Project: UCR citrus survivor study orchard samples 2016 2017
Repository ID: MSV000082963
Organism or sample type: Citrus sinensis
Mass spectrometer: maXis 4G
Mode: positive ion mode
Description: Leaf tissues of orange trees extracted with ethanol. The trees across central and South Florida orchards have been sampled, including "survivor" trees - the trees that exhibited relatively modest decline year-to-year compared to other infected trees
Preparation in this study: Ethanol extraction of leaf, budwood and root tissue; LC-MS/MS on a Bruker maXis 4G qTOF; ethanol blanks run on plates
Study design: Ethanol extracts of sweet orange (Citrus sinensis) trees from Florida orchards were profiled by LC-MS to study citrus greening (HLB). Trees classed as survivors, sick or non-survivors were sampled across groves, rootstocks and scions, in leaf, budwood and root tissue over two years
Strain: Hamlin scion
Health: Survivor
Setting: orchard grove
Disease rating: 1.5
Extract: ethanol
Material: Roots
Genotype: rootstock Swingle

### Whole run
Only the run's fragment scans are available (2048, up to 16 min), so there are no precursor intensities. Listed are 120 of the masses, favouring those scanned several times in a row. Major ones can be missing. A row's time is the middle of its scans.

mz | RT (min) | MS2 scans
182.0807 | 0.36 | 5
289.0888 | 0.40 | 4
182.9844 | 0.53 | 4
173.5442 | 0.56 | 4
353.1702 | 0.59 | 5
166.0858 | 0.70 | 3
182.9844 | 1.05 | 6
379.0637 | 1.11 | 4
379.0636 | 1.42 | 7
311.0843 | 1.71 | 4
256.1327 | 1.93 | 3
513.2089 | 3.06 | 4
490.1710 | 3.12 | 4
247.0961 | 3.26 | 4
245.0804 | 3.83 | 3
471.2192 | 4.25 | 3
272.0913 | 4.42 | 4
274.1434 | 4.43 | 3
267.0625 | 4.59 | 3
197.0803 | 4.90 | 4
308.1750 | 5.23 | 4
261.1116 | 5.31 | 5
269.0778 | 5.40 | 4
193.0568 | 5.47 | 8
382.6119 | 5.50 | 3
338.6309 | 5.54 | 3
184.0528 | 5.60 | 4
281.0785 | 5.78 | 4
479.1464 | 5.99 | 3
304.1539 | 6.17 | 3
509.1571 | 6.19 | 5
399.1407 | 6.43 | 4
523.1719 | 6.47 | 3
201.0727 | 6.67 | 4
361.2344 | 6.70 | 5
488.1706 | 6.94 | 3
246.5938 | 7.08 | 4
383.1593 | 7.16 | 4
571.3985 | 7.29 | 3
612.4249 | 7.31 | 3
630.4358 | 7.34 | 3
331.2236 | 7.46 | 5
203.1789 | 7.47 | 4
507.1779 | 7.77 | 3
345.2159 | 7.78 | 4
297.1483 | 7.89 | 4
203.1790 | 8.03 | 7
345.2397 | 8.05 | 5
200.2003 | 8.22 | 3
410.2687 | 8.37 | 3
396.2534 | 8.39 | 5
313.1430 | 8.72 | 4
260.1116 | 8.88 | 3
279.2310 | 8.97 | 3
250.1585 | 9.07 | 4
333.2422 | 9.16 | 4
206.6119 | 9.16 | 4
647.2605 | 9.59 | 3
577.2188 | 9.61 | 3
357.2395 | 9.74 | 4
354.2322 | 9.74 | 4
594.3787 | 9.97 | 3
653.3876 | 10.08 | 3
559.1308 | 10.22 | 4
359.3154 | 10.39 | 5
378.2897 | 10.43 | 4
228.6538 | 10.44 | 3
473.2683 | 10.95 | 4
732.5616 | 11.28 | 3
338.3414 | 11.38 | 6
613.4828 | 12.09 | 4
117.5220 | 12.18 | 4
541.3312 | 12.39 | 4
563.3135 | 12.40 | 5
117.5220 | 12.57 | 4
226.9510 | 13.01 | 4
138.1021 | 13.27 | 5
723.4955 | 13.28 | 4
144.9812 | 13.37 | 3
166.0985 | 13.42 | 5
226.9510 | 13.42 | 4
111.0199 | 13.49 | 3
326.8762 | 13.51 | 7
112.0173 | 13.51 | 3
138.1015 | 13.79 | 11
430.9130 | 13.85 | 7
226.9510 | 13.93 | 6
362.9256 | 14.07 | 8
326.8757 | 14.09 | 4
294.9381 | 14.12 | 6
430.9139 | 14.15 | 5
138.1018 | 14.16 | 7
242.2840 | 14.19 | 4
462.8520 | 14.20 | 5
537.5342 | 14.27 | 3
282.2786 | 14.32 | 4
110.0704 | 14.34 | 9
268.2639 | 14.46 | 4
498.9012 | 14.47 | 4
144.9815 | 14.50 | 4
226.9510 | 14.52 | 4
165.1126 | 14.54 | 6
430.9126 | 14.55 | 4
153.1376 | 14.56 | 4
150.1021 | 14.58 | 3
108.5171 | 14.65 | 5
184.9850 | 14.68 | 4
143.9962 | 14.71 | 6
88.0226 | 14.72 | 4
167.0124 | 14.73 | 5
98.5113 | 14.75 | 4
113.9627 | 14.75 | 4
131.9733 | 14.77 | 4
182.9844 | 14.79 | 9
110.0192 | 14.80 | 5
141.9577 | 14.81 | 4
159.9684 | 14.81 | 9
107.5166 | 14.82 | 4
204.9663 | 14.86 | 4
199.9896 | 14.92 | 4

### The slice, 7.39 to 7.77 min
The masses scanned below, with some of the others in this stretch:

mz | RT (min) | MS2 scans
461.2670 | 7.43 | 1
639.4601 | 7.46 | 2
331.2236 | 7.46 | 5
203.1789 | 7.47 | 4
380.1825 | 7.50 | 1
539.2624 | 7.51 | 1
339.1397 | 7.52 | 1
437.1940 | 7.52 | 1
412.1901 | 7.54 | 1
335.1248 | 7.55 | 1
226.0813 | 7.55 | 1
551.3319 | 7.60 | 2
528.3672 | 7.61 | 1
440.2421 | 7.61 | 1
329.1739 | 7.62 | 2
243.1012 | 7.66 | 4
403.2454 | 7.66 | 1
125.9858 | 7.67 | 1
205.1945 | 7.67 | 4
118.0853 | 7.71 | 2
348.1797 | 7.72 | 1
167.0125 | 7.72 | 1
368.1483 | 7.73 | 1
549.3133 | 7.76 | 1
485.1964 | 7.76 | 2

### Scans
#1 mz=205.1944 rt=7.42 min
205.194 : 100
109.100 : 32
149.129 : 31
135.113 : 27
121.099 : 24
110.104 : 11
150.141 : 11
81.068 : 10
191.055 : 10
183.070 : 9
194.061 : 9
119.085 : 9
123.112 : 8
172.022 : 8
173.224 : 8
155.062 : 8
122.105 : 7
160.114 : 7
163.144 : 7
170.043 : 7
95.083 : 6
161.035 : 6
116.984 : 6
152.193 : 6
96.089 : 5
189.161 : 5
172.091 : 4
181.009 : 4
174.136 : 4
Composition C15H25+; not identified further. Some main peaks are unassigned, so the spectrum may be mixed.

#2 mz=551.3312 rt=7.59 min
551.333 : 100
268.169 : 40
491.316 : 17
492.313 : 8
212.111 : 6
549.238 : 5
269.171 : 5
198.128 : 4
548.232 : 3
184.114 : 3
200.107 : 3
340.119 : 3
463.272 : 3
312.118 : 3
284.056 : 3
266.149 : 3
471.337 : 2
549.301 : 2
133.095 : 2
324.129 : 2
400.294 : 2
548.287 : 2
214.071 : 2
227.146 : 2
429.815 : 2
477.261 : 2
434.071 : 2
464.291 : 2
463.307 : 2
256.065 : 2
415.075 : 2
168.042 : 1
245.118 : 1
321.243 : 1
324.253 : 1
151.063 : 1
Ion formula probably C32H48NaO6+. This scan alone may not settle the call.

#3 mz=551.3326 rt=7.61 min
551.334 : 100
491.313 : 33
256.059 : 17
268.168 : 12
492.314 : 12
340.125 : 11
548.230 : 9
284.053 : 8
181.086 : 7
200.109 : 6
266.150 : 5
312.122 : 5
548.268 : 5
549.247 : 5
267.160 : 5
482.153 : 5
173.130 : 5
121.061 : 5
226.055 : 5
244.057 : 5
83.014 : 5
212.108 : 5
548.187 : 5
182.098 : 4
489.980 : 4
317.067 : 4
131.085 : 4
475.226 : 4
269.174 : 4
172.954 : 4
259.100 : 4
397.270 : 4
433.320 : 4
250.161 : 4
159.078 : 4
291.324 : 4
Ion formula probably C32H48NaO6+. This scan alone may not settle the call.

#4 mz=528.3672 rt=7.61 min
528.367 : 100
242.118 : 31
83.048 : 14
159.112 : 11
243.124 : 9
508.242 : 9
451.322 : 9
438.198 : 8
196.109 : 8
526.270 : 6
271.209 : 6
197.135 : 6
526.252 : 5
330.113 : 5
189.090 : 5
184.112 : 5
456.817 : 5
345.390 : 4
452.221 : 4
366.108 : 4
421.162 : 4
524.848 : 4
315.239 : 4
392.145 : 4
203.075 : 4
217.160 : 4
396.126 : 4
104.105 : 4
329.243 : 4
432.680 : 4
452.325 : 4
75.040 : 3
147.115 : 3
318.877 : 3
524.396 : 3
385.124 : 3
Ion formula probably C32H50NO5+. This scan alone may not settle the call.

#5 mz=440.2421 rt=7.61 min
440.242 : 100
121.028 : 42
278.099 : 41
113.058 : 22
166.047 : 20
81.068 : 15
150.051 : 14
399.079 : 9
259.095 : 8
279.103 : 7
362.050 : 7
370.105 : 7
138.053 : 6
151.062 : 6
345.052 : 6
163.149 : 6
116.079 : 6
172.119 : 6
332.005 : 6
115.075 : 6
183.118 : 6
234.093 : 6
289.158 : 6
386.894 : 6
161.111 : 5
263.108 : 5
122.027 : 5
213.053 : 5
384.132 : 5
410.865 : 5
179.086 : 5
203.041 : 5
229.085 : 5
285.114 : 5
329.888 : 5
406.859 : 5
Ion formula probably C26H34NO5+. This scan alone may not settle the call. Estimated probability 0.77.
Peak formulas, by exact mass: 440.242 = C26H34NO5+ precursor; 289.158 = C21H21O+; 285.114 = C17H17O4+; 278.099 = C14H16NO5+; 263.108 = C18H15O2+; 259.095 = C15H15O4+; 229.085 = C14H13O3+; 213.053 = C13H9O3+; 183.118 = C14H15+; 179.086 = C14H11+; 163.149 = C12H19+; 121.028 = C7H5O2+; 115.075 = C6H11O2+; 81.068 = C6H9+

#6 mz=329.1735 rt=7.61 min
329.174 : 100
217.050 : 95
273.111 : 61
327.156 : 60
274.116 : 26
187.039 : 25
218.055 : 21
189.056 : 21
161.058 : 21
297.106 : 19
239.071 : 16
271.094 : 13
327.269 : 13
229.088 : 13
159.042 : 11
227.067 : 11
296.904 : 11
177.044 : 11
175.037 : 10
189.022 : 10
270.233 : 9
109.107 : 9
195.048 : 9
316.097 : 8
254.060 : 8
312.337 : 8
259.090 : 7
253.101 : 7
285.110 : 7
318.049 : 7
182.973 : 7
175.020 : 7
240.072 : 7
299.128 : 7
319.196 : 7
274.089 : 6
Ion formula probably C20H25O4+. This scan alone may not settle the call.

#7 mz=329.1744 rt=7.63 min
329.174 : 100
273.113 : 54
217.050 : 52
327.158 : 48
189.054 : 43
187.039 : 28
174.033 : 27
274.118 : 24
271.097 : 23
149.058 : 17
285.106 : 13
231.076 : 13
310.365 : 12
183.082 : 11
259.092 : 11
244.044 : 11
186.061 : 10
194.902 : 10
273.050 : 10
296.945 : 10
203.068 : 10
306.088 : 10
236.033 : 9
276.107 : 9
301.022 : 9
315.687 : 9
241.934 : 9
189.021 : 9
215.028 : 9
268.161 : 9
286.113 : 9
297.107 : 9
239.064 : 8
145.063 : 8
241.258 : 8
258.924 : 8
Composition C20H25O4+; not identified further.

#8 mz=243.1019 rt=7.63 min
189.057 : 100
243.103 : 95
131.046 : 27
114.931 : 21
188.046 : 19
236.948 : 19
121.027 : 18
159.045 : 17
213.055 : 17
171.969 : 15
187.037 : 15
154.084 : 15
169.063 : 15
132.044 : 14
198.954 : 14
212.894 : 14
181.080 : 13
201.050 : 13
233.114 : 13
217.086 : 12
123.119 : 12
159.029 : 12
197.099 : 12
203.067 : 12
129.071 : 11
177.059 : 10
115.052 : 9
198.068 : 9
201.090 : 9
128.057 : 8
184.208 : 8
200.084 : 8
Composition C15H15O3+; not identified further.

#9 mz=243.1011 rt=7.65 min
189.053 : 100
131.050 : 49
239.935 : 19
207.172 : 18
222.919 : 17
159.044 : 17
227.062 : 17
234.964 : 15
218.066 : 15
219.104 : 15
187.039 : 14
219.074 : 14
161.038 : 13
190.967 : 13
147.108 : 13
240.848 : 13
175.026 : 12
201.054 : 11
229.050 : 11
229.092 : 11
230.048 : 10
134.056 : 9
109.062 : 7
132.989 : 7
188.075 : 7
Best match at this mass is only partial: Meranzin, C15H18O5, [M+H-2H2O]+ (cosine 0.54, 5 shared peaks). Candidate ion formulas, none certain: C15H15O3+ 0.41. Neutral losses: C3H6 to 201.054, C4H8 to 187.039.

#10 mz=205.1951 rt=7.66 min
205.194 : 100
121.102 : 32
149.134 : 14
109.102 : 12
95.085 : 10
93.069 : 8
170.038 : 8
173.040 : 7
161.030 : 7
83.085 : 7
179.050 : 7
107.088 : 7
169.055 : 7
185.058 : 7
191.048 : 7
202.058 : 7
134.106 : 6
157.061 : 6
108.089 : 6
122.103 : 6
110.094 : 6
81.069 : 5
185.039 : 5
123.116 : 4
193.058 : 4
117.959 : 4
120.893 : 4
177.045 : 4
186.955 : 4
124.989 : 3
Composition C15H25+; not identified further.

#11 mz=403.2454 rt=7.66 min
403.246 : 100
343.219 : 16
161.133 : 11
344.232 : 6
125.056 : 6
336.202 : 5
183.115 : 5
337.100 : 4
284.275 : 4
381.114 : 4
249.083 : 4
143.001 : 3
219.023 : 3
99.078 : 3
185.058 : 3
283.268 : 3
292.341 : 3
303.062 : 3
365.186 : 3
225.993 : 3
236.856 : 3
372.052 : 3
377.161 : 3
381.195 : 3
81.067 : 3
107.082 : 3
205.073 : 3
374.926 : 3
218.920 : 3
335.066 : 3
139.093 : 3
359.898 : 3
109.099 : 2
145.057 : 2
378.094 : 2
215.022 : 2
Ion formula probably C22H36NaO5+.

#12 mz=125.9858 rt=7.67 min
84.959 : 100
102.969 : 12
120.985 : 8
Reads as calcium adduct ion (CaC3H4NO2+). Estimated probability 0.65.

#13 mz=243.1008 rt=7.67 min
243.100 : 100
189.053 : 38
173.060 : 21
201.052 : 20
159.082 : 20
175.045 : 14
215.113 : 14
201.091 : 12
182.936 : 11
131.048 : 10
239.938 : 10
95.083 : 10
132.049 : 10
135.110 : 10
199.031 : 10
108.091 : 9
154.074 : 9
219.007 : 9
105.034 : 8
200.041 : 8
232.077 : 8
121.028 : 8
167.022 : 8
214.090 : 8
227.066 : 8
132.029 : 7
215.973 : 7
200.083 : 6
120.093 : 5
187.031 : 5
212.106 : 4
Ion formula probably C15H15O3+.

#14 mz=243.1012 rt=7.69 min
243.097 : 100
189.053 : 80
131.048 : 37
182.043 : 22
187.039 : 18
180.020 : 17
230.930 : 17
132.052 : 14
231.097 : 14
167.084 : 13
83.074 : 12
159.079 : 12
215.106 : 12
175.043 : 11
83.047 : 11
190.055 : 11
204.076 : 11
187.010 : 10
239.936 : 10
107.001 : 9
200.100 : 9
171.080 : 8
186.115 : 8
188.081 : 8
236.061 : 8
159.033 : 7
Neutral losses: CO to 215.106, C4H8 to 187.039.

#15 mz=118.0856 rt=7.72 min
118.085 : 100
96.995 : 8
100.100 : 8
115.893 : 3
Ion formula probably C5H12NO2+.

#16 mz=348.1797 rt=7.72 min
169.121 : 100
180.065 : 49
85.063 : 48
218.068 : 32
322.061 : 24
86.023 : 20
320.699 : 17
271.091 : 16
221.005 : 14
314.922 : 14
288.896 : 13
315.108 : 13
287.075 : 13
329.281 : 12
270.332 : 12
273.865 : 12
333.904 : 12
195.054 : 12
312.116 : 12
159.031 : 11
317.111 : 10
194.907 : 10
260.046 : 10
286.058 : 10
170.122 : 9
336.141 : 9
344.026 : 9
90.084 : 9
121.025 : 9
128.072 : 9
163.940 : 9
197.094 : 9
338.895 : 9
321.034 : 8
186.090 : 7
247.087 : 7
Ion formula probably C19H26NO5+. This scan alone may not settle the call.

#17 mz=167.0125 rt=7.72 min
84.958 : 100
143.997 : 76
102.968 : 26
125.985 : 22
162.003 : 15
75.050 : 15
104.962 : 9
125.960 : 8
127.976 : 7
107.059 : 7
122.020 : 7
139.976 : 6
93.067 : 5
Likely inorganic or metal-containing ion. Estimated probability 0.80.

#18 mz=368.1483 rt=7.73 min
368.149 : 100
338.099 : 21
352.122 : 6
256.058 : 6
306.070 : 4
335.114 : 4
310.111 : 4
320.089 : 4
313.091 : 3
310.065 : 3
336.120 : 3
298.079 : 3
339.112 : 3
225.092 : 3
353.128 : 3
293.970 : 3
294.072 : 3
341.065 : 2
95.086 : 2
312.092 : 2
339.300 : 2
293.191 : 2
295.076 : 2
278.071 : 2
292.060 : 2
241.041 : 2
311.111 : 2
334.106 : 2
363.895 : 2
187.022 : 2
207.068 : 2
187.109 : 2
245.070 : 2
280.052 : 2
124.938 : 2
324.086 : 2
Ion C21H22NO5+, likely [M+H]+ of C21H21NO5; structure open. Estimated probability 0.83.
Peak formulas, by exact mass: 368.149 = C21H22NO5+ precursor; 338.099 = C19H16NO5+ (loss of C2H6); 336.120 = C20H18NO4+ (loss of CH4O); 334.106 = C20H16NO4+; 324.086 = C18H14NO5+ (loss of C3H8); 320.089 = C19H14NO4+; 225.092 = C15H13O2+; 95.086 = C7H11+
Chance of each structure for C21H21NO5 [M+H]+: Oxypalmatine, COc1cc2c(cc1OC)-c1cc3ccc(OC)c(OC)c3c(=O)n1CC2, p=0.14; CCc1c2n(c(=O)c3c(OC)c(OC)ccc13)CCc1cc(O)c(O)cc1-2, p=0.03; something else, p=0.83

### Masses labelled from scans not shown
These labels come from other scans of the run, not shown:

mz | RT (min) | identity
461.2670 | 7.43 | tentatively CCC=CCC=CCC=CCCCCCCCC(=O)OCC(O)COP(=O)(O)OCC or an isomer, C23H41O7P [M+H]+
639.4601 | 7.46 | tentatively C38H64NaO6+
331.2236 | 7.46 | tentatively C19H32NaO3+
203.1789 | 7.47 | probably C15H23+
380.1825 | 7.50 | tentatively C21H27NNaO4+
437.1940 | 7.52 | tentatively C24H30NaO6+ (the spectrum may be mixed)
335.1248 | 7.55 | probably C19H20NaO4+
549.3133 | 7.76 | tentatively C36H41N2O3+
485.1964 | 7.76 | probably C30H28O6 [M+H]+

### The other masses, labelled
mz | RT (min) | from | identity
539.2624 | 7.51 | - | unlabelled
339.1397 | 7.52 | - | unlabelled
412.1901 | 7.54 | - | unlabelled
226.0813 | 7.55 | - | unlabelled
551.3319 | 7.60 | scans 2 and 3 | tentatively C32H48NaO6+
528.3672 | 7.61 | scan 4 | tentatively C32H50NO5+
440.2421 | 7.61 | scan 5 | tentatively C26H34NO5+
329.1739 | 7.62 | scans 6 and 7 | tentatively C20H25O4+
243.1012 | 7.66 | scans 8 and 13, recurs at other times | probably C15H15O3+ (perhaps background, or a peak's tail)
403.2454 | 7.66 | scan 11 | tentatively C22H36NaO5+
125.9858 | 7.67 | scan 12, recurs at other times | probably a calcium adduct ion (perhaps background, or a peak's tail)
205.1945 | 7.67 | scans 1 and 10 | probably C15H25+ (the spectrum may be mixed)
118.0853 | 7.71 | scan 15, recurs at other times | tentatively C5H12NO2+ (perhaps background, or a peak's tail)
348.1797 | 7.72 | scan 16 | tentatively C19H26NO5+
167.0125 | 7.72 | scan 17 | probably an inorganic or metal-containing ion
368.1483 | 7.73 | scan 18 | probably C21H21NO5 [M+H]+